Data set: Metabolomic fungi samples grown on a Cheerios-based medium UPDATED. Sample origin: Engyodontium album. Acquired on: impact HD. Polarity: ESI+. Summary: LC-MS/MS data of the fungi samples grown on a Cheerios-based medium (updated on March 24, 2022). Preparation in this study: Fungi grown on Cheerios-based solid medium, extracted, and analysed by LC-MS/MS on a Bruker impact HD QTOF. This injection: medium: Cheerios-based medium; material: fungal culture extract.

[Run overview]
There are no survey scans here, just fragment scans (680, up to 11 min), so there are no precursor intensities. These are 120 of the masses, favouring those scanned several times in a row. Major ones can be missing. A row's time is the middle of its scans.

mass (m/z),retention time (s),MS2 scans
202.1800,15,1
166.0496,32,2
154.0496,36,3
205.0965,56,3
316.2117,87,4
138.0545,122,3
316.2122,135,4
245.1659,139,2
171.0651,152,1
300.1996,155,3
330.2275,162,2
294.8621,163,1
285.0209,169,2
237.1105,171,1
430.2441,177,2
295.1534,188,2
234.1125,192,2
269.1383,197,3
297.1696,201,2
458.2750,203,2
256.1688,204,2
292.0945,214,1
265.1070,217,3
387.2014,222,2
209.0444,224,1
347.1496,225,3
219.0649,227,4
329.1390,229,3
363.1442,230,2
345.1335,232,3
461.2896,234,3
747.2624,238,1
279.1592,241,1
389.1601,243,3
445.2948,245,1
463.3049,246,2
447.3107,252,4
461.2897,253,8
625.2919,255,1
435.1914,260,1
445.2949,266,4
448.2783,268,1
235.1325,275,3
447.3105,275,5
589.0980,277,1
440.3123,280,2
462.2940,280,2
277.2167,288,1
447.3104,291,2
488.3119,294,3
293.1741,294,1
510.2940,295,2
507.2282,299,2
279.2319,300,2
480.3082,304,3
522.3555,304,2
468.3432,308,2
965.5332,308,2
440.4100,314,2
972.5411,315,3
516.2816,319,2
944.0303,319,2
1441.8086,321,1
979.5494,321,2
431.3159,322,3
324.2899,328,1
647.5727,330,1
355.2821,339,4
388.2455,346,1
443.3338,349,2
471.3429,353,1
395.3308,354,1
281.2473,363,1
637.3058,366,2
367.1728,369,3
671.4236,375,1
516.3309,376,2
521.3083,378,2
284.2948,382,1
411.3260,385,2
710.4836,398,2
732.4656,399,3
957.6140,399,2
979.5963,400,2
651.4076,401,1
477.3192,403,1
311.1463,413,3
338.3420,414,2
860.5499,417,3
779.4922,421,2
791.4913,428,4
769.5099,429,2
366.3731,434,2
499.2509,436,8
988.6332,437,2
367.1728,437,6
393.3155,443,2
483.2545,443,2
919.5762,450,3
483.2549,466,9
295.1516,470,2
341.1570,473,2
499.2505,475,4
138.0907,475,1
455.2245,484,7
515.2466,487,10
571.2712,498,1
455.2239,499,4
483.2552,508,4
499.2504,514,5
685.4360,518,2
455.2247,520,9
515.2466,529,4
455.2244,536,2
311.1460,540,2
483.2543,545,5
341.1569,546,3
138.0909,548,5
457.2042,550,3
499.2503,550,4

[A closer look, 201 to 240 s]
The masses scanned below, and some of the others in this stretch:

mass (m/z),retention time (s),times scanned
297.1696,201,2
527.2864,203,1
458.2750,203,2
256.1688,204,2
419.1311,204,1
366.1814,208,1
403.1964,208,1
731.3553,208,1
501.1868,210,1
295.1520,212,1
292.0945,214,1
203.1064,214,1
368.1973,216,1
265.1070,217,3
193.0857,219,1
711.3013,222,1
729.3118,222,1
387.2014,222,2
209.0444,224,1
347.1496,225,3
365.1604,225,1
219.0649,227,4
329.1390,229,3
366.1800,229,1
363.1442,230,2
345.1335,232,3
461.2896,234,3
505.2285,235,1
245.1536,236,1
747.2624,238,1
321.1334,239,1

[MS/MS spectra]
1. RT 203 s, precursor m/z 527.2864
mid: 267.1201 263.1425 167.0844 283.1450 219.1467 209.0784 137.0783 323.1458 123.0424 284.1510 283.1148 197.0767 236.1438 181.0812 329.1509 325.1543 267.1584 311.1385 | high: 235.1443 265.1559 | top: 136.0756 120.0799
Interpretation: C28H39N4O6+; most likely C28H38N4O6 as [M+H]+. No structure assigned. Likely class: Polypeptides.
Possible structures for C28H38N4O6 [M+H]+ (probability):
- CC(C)C(N)C(=O)NC(Cc1ccc(O)cc1)C(=O)NC(Cc1ccccc1)C(=O)NC(C(=O)O)C(C)C (in silico): 19%
- not listed: 81%
Peak assignments:
- m/z 325.1543 C19H21N2O3+
- m/z 323.1458 C15H21N3O5+•
- m/z 311.1385 C18H19N2O3+
- m/z 267.1201 C12H17N3O4+•
- m/z 265.1559 C17H19N3+•
- m/z 263.1425 C19H19O+
- m/z 236.1438 C17H18N+
- m/z 235.1443 C13H19N2O2+
- m/z 209.0784 C9H11N3O3+•
- m/z 197.0767 C5H13N2O6+
- m/z 181.0812 C5H13N2O5+
- m/z 167.0844 C13H11+
- m/z 136.0756 C8H10NO+
- m/z 120.0799 C8H10N+

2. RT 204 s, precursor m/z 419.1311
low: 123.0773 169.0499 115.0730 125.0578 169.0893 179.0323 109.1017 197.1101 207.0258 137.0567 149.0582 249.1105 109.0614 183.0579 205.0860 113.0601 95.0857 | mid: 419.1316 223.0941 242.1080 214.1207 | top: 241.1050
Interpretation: Ion formula probably C19H24NaO9+.
Peak assignments:
- m/z 419.1316 precursor
- m/z 223.0941 C10H16NaO4+

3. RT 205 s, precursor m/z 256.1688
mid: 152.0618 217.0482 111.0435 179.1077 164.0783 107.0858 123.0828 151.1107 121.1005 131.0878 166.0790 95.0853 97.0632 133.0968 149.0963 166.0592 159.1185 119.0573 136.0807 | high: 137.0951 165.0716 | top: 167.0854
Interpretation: Ion formula probably C17H22NO+.
Peak assignments:
- m/z 167.0854 C13H11+
- m/z 152.0618 C12H8+•
- m/z 151.1107 C10H15O+
- m/z 149.0963 C10H13O+
- m/z 137.0951 C9H13O+
- m/z 121.1005 C9H13+
- m/z 107.0858 C8H11+
- m/z 95.0853 C7H11+

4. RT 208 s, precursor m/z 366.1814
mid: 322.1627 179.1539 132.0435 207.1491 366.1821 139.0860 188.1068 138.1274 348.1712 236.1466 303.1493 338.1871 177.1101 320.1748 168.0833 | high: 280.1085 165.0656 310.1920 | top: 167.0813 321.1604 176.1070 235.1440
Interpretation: Level 2: Brevianamide A | C21H23N3O3 | [M+H]+ | CC1(C)C2CC34CCCN3C(=O)C2(CC12Nc1ccccc1C2=O)NC4=O.
Peak assignments:
- m/z 366.1821 precursor
- m/z 348.1712 C21H22N3O2+
- m/z 321.1604 C20H21N2O2+
- m/z 320.1748 C20H22N3O+
- m/z 310.1920 C19H24N3O+
- m/z 303.1493 C20H19N2O+
- m/z 235.1440 C13H19N2O2+
- m/z 207.1491 C12H19N2O+
- m/z 188.1068 C12H14NO+
- m/z 179.1539 C11H19N2+
- m/z 176.1070 C11H14NO+
- m/z 167.0813 C8H11N2O2+
- m/z 165.0656 C8H9N2O2+
- m/z 139.0860 C7H11N2O+
- m/z 138.1274 C9H16N+
- m/z 132.0435 C8H6NO+

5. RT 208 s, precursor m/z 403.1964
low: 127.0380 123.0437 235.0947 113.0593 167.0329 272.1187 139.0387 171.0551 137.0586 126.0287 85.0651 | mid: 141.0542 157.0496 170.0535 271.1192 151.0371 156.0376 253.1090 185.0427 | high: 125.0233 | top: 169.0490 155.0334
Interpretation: Ion formula probably C19H31O9+.
Peak assignments:
- m/z 169.0490 C8H9O4+
- m/z 157.0496 C7H9O4+
- m/z 155.0334 C7H7O4+
- m/z 141.0542 C7H9O3+
- m/z 125.0233 C6H5O3+

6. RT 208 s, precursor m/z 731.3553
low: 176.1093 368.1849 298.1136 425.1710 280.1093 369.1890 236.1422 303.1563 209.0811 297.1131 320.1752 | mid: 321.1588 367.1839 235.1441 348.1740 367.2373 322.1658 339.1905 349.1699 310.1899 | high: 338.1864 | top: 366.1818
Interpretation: Comes out with scan 4, and the two masses fit one molecule, C21H23N3O3, as [M+H]+ there and [2M+H]+ here. The ion is then C42H47N6O6+.
Peak assignments:
- m/z 367.2373 C23H31N2O2+
- m/z 349.1699 C25H21N2+
- m/z 348.1740 C26H22N+
- m/z 322.1658 C18H20N5O+
- m/z 321.1588 C20H21N2O2+
- m/z 310.1899 C19H24N3O+
- m/z 235.1441 C13H19N2O2+

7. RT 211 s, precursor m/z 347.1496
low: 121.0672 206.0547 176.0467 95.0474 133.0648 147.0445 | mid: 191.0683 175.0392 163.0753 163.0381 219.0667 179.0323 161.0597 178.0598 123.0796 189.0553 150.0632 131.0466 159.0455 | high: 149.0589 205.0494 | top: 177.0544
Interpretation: C19H23O6+; most likely C19H22O6 as [M+H]+. No structure assigned.
Peak assignments:
- m/z 205.0494 C11H9O4+
- m/z 179.0323 C9H7O4+
- m/z 177.0544 C10H9O3+
- m/z 175.0392 C10H7O3+
- m/z 163.0753 C10H11O2+
- m/z 163.0381 C9H7O3+
- m/z 161.0597 C10H9O2+
- m/z 149.0589 C9H9O2+

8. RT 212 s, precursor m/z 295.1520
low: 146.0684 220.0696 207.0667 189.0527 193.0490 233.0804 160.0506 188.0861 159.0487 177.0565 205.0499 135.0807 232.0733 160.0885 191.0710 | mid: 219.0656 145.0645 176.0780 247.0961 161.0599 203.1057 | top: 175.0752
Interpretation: Ion formula probably C16H23O5+.
Peak assignments:
- m/z 247.0961 C14H15O4+
- m/z 203.1057 C13H15O2+
- m/z 175.0752 C11H11O2+
- m/z 161.0599 C10H9O2+
- m/z 145.0645 C10H9O+

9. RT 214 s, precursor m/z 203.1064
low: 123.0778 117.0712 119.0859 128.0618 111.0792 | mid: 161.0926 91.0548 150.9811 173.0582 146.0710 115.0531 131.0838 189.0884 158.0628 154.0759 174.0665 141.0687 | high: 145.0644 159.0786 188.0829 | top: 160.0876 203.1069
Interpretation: Composition C13H15O2+; not identified further.
Possible structures for C13H14O2 [M+H]+ (probability):
- 2,3,5,7-tetramethylchromen-4-one, Cc1cc(C)c2c(=O)c(C)c(C)oc2c1: 15%
- 2,3,6,7-tetramethylchromen-4-one, Cc1cc2oc(C)c(C)c(=O)c2cc1C: 9%
- not listed: 76%
Peak assignments:
- m/z 203.1069 precursor
- m/z 188.0829 C12H12O2+•
- m/z 173.0582 C11H9O2+
- m/z 160.0876 C11H12O+•
- m/z 145.0644 C10H9O+
- m/z 141.0687 C11H9+
- m/z 119.0859 C9H11+
- m/z 115.0531 C9H7+
- m/z 111.0792 C7H11O+
- m/z 91.0548 C7H7+

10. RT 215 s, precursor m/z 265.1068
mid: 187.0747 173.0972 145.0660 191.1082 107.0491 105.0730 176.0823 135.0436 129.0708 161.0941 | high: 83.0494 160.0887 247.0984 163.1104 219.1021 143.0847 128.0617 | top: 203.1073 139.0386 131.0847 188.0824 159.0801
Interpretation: C14H17O5+; most likely C14H16O5 as [M+H]+. No structure assigned.
Possible structures for C14H16O5 [M+H]+ (probability):
- Infectopyrone, COc1cc(C(C)=CC(C)=CC(=O)O)oc(=O)c1C: 19%
- not listed: 81%
Peak assignments:
- m/z 188.0824 C12H12O2+•
- m/z 187.0747 C12H11O2+
- m/z 176.0823 C11H12O2+•
- m/z 163.1104 C11H15O+
- m/z 160.0887 C11H12O+•
- m/z 159.0801 C11H11O+
- m/z 143.0847 C11H11+
- m/z 139.0386 C7H7O3+
- m/z 135.0436 C8H7O2+
- m/z 131.0847 C10H11+
- m/z 128.0617 C10H8+•
- m/z 107.0491 C7H7O+
- m/z 83.0494 C5H7O+

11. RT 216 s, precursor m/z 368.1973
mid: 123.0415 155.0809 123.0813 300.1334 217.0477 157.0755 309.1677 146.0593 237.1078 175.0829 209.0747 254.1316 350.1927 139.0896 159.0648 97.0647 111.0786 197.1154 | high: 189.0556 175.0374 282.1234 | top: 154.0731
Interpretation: Ion formula probably C21H26N3O3+.
Peak assignments:
- m/z 300.1334 C16H18N3O3+
- m/z 282.1234 C16H16N3O2+
- m/z 217.0477 C10H7N3O3+•
- m/z 157.0755 C10H9N2+
- m/z 155.0809 C7H11N2O2+
- m/z 154.0731 C7H10N2O2+•
- m/z 146.0593 C9H8NO+
- m/z 97.0647 C6H9O+

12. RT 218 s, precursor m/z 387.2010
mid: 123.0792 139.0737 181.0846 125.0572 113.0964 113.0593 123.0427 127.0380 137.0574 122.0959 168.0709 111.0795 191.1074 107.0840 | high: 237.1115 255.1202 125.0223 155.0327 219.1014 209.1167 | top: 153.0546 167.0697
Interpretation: Small ions: 153.0546 C8H9O3+, 122.0959 C8H12N+, 113.0964 C7H13O+.

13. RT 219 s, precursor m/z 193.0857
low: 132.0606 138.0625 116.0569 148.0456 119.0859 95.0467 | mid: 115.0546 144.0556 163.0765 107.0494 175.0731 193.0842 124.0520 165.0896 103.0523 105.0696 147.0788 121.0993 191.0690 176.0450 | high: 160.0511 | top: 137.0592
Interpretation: C11H13O3+; most likely C11H12O3 as [M+H]+. No structure assigned.
Possible structures for C11H12O3 [M+H]+ (probability):
- Dehydrozingerone, COc1cc(C=CC(C)=O)ccc1O: 34%
- Trichopyrone, CC=CC=Cc1cc(O)c(C)c(=O)o1: 8%
- not listed: 58%
Peak assignments:
- m/z 193.0842 precursor
- m/z 165.0896 C10H13O2+
- m/z 160.0511 C10H8O2+•
- m/z 144.0556 C10H8O+•
- m/z 137.0592 C8H9O2+
- m/z 119.0859 C9H11+
- m/z 115.0546 C9H7+
- m/z 107.0494 C7H7O+
- m/z 105.0696 C8H9+

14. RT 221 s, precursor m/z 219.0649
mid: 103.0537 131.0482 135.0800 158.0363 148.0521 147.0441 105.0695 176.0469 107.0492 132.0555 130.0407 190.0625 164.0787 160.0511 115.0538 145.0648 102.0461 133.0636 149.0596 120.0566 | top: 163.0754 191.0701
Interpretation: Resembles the [M+H-H2O]+ spectrum of 7,8-dihydroxy-3,5,7-trimethyl-8H-isochromen-6-one (CC1=CC2=C(C)C(=O)C(C)(O)C(O)C2=CO1, m/z 205.0859); the precursor differs by +O -H2. That gives C12H11O4+. Reads as CH2 oxidized to a carbonyl. The formula is firmer than the structure.
Peak assignments:
- m/z 191.0701 C11H11O3+
- m/z 190.0625 C11H10O3+•
- m/z 176.0469 C10H8O3+•
- m/z 163.0754 C10H11O2+
- m/z 158.0363 C10H6O2+•
- m/z 149.0596 C9H9O2+
- m/z 148.0521 C9H8O2+•
- m/z 147.0441 C9H7O2+
- m/z 145.0648 C10H9O+
- m/z 135.0800 C9H11O+
- m/z 133.0636 C9H9O+
- m/z 131.0482 C9H7O+
- m/z 130.0407 C9H6O+•
- m/z 115.0538 C9H7+
- m/z 107.0492 C7H7O+
- m/z 105.0695 C8H9+
- m/z 103.0537 C8H7+

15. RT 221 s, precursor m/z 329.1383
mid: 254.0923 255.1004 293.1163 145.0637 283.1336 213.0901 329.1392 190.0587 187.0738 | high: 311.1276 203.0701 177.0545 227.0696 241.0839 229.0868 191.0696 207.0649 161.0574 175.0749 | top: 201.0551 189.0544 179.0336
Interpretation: Comes out with scan 7, and the two masses fit one molecule, C19H22O6, as [M+H]+ there and [M+H-H2O]+ here. So this ion is probably C19H21O5+.
Peak assignments:
- m/z 329.1392 precursor
- m/z 311.1276 C19H19O4+
- m/z 293.1163 C19H17O3+
- m/z 255.1004 C16H15O3+
- m/z 254.0923 C16H14O3+•
- m/z 241.0839 C15H13O3+
- m/z 227.0696 C14H11O3+
- m/z 213.0901 C14H13O2+
- m/z 207.0649 C11H11O4+
- m/z 203.0701 C12H11O3+
- m/z 191.0696 C11H11O3+
- m/z 189.0544 C11H9O3+
- m/z 187.0738 C12H11O2+
- m/z 179.0336 C9H7O4+
- m/z 177.0545 C10H9O3+
- m/z 175.0749 C11H11O2+
- m/z 145.0637 C10H9O+

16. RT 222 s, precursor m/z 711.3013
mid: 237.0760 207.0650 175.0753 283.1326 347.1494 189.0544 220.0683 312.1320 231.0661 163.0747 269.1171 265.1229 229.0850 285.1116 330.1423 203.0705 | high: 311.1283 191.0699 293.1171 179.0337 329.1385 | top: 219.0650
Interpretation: Ion formula probably C38H47O13+. This ion alone may not settle the call.
Peak assignments:
- m/z 347.1494 C19H23O6+
- m/z 329.1385 C19H21O5+
- m/z 311.1283 C19H19O4+
- m/z 293.1171 C19H17O3+
- m/z 285.1116 C17H17O4+
- m/z 283.1326 C18H19O3+
- m/z 269.1171 C17H17O3+
- m/z 237.0760 C12H13O5+
- m/z 229.0850 C14H13O3+
- m/z 219.0650 C12H11O4+
- m/z 207.0650 C11H11O4+
- m/z 203.0705 C12H11O3+
- m/z 191.0699 C11H11O3+
- m/z 189.0544 C11H9O3+
- m/z 179.0337 C9H7O4+
- m/z 175.0753 C11H11O2+
- m/z 163.0747 C10H11O2+

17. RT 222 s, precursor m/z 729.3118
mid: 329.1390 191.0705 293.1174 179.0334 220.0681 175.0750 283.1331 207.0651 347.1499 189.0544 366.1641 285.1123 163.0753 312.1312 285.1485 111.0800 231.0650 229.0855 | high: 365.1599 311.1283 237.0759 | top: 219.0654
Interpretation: Ion formula probably C38H49O14+.
Peak assignments:
- m/z 365.1599 C19H25O7+
- m/z 329.1390 C19H21O5+
- m/z 311.1283 C19H19O4+
- m/z 293.1174 C19H17O3+
- m/z 285.1485 C18H21O3+
- m/z 285.1123 C17H17O4+
- m/z 283.1331 C18H19O3+
- m/z 237.0759 C12H13O5+
- m/z 231.0650 C13H11O4+
- m/z 229.0855 C14H13O3+
- m/z 219.0654 C12H11O4+
- m/z 207.0651 C11H11O4+
- m/z 191.0705 C11H11O3+
- m/z 189.0544 C11H9O3+
- m/z 179.0334 C9H7O4+
- m/z 175.0750 C11H11O2+
- m/z 163.0753 C10H11O2+
- m/z 111.0800 C7H11O+

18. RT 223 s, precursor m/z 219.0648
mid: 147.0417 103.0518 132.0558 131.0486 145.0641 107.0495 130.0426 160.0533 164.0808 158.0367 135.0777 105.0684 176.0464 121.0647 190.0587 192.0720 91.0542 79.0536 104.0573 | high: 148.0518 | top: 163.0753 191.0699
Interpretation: C12H11O4+; most likely C12H10O4 as [M+H]+. No structure assigned.
Peak assignments:
- m/z 191.0699 C11H11O3+
- m/z 176.0464 C10H8O3+•
- m/z 163.0753 C10H11O2+
- m/z 148.0518 C9H8O2+•
- m/z 145.0641 C10H9O+
- m/z 132.0558 C9H8O+•
- m/z 131.0486 C9H7O+
- m/z 121.0647 C8H9O+
- m/z 107.0495 C7H7O+
- m/z 91.0542 C7H7+
- m/z 79.0536 C6H7+

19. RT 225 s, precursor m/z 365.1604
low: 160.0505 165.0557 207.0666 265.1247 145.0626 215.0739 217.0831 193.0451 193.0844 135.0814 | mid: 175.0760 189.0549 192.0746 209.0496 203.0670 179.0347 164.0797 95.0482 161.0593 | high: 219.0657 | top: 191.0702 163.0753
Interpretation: Ion formula probably C19H25O7+. This ion alone may not settle the call.
Peak assignments:
- m/z 191.0702 C11H11O3+
- m/z 189.0549 C11H9O3+
- m/z 163.0753 C10H11O2+
- m/z 161.0593 C10H9O2+
- m/z 95.0482 C6H7O+

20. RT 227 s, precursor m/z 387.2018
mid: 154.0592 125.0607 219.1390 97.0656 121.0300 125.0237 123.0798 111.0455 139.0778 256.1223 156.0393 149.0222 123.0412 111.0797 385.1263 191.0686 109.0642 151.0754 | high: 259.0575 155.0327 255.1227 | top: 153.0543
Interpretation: Small ions: 153.0543 C8H9O3+, 151.0754 C9H11O2+, 125.0237 C6H5O3+.

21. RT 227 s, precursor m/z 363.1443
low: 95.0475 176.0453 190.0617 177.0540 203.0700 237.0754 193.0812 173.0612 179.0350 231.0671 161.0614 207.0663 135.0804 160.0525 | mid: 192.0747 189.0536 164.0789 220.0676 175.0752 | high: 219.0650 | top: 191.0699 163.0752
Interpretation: [M+H]+ of C19H22O7; a weak lead is Cochliomycin D, COc1cc(O)c2c(c1)C=CCC(O)C(O)C(=O)C=CCC(C)OC2=O or something close to it.
Possible structures for C19H22O7 [M+H]+ (probability):
- Cochliomycin D, COc1cc(O)c2c(c1)C=CCC(O)C(O)C(=O)C=CCC(C)OC2=O: 41%
- COc1cc(O)c2c(c1)C=CCC1OC(CC(=O)C1O)CC(C)OC2=O: 4%
- COc1cc(O)c2c(c1)C=CCC(O)C(O)C(=O)C=CC(C)COC2=O: 3%
- not listed: 52%
Peak assignments:
- m/z 219.0650 C12H11O4+
- m/z 191.0699 C11H11O3+
- m/z 189.0536 C11H9O3+
- m/z 175.0752 C11H11O2+
- m/z 163.0752 C10H11O2+

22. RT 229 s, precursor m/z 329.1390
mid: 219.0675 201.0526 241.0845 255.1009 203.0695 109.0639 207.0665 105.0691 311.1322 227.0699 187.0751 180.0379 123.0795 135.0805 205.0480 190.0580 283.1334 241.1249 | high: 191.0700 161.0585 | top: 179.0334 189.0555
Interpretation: This mass peaks at the same time as that of scan 7, and the two masses fit one molecule, C19H22O6, as [M+H]+ there and [M+H-H2O]+ here. The ion is then C19H21O5+.
Peak assignments:
- m/z 283.1334 C18H19O3+
- m/z 255.1009 C16H15O3+
- m/z 241.0845 C15H13O3+
- m/z 227.0699 C14H11O3+
- m/z 205.0480 C11H9O4+
- m/z 203.0695 C12H11O3+
- m/z 191.0700 C11H11O3+
- m/z 187.0751 C12H11O2+
- m/z 179.0334 C9H7O4+
- m/z 161.0585 C10H9O2+
- m/z 135.0805 C9H11O+
- m/z 109.0639 C7H9O+
- m/z 105.0691 C8H9+

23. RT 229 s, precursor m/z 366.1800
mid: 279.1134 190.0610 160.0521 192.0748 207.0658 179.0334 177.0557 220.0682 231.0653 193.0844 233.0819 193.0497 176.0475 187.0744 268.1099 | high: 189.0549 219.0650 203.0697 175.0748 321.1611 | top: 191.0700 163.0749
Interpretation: C21H24N3O3+; most likely C21H23N3O3 as [M+H]+. No structure assigned. A better scan would help confirm this.
Possible structures for C21H23N3O3 [M+H]+ (probability):
- Brevianamide C, CC(C)C1CC23CCCN2C(=O)C1(C=C1Nc2ccccc2C1=O)NC3=O: 16%
- Brevianamide D, CC(C)C1CC2(C=C3Nc4ccccc4C3=O)NC(=O)C13CCCN3C2=O: 11%
- Brevianamide A, CC1(C)C2CC34CCCN3C(=O)C2(CC12Nc1ccccc1C2=O)N=C4O: 6%
- Brevianamide Y, CC1(C)C2CC34CCCN3C(=O)C2(CC12C(=O)Nc1ccccc12)NC4=O: 3%
- not listed: 64%
Peak assignments:
- m/z 268.1099 C20H14N+
- m/z 203.0697 C12H11O3+
- m/z 193.0844 C11H13O3+
- m/z 191.0700 C11H11O3+
- m/z 189.0549 C11H9O3+
- m/z 187.0744 C12H11O2+
- m/z 177.0557 C13H7N+•
- m/z 175.0748 C11H11O2+
- m/z 163.0749 C10H11O2+
- m/z 160.0521 C10H8O2+•

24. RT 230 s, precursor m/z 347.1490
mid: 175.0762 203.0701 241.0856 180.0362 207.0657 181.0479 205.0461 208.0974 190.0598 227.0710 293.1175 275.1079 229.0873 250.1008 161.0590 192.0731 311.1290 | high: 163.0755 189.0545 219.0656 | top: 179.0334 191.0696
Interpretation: C19H23O6+; most likely C19H22O6 as [M+H]+. No structure assigned.
Possible structures for C19H22O6 [M+H]+ (probability):
- COc1cc(O)c2c(c1)C=CCC(O)CC(=O)C=CC(C)COC2=O: 10%
- COc1cc(O)c2c(c1)C=CCCC(O)C(=O)C=CCC(C)OC2=O: 7%
- COc1cc(O)c2c(c1)C=CCC1OC1C(=O)CCCC(C)OC2=O: 4%
- not listed: 79%
Peak assignments:
- m/z 293.1175 C19H17O3+
- m/z 241.0856 C15H13O3+
- m/z 219.0656 C12H11O4+
- m/z 203.0701 C12H11O3+
- m/z 191.0696 C11H11O3+
- m/z 189.0545 C11H9O3+
- m/z 179.0334 C9H7O4+
- m/z 163.0755 C10H11O2+
- m/z 161.0590 C10H9O2+

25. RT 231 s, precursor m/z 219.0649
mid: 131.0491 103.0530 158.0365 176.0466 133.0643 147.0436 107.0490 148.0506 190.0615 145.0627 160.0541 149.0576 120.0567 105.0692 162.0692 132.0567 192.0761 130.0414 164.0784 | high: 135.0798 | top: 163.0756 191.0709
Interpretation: C12H11O4+; most likely C12H10O4 as [M+H]+. No structure assigned.
Peak assignments:
- m/z 190.0615 C11H10O3+•
- m/z 176.0466 C10H8O3+•
- m/z 163.0756 C10H11O2+
- m/z 158.0365 C10H6O2+•
- m/z 148.0506 C9H8O2+•
- m/z 147.0436 C9H7O2+
- m/z 135.0798 C9H11O+
- m/z 133.0643 C9H9O+
- m/z 131.0491 C9H7O+
- m/z 107.0490 C7H7O+
- m/z 105.0692 C8H9+
- m/z 103.0530 C8H7+

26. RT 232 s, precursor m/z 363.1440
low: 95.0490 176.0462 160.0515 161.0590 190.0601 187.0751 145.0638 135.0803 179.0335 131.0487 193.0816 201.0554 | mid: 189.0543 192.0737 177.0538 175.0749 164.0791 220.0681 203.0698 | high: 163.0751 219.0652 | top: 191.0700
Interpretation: [M+H]+ of C19H22O7; a weak lead is Cochliomycin D, COc1cc(O)c2c(c1)C=CCC(O)C(O)C(=O)C=CCC(C)OC2=O or something close to it.
Possible structures for C19H22O7 [M+H]+ (probability):
- Cochliomycin D, COc1cc(O)c2c(c1)C=CCC(O)C(O)C(=O)C=CCC(C)OC2=O: 41%
- COc1cc(O)c2c(c1)C=CCC1OC(CC(=O)C1O)CC(C)OC2=O: 4%
- COc1cc(O)c2c(c1)C=CCC(O)C(O)C(=O)C=CC(C)COC2=O: 3%
- not listed: 52%
Peak assignments:
- m/z 219.0652 C12H11O4+
- m/z 203.0698 C12H11O3+
- m/z 191.0700 C11H11O3+
- m/z 189.0543 C11H9O3+
- m/z 177.0538 C10H9O3+
- m/z 175.0749 C11H11O2+
- m/z 163.0751 C10H11O2+
- m/z 95.0490 C6H7O+

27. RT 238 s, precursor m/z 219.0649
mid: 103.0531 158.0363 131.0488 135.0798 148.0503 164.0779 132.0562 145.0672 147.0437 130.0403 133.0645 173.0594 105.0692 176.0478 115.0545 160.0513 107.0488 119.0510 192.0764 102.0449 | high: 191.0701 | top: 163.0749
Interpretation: Composition C12H11O4+; not identified further.
Peak assignments:
- m/z 191.0701 C11H11O3+
- m/z 173.0594 C11H9O2+
- m/z 163.0749 C10H11O2+
- m/z 158.0363 C10H6O2+•
- m/z 147.0437 C9H7O2+
- m/z 135.0798 C9H11O+
- m/z 133.0645 C9H9O+
- m/z 132.0562 C9H8O+•
- m/z 131.0488 C9H7O+
- m/z 130.0403 C9H6O+•
- m/z 115.0545 C9H7+
- m/z 107.0488 C7H7O+
- m/z 105.0692 C8H9+
- m/z 103.0531 C8H7+

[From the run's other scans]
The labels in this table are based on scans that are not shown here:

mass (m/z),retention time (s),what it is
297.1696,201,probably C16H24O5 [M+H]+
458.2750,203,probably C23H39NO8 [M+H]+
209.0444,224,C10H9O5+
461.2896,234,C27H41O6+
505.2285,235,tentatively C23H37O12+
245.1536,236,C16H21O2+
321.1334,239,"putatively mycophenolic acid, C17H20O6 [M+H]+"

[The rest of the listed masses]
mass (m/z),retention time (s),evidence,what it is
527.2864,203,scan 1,probably C28H38N4O6 [M+H]+
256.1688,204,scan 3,tentatively C17H22NO+
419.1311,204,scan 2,tentatively C19H24NaO9+
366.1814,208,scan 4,"putatively Brevianamide A, C21H23N3O3 [M+H]+"
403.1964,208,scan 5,tentatively C19H31O9+
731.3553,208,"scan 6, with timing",probably [2M+H]+ of the molecule that gives 366.1814 (putatively Brevianamide A)
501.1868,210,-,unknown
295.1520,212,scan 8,tentatively C16H23O5+
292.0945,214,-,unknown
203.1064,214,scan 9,C13H15O2+
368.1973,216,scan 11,tentatively C21H26N3O3+
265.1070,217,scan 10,probably C14H16O5 [M+H]+
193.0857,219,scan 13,probably C11H12O3 [M+H]+
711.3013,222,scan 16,tentatively C38H47O13+
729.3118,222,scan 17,tentatively C38H49O14+
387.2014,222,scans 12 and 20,unknown
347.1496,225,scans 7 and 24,probably C19H22O6 [M+H]+
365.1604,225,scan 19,tentatively C19H25O7+
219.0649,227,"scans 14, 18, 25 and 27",probably C12H10O4 [M+H]+
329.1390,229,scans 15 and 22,C19H21O5+
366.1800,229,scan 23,probably C21H23N3O3 [M+H]+
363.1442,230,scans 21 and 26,"tentatively Cochliomycin D or an isomer, C19H22O7 [M+H]+"
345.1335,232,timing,probably [M+H-H2O]+ of the molecule that gives 363.1442 (tentatively Cochliomycin D or an isomer)
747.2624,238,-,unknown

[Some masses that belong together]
- At 208 s, 2 masses probably come from one molecule, putatively Brevianamide A (C21H23N3O3): 366.1814 [M+H]+ and 731.3553 [2M+H]+.
- At 230 s, 2 masses probably come from one molecule, tentatively Cochliomycin D or an isomer (C19H22O7): 363.1442 [M+H]+ and 345.1335 [M+H-H2O]+.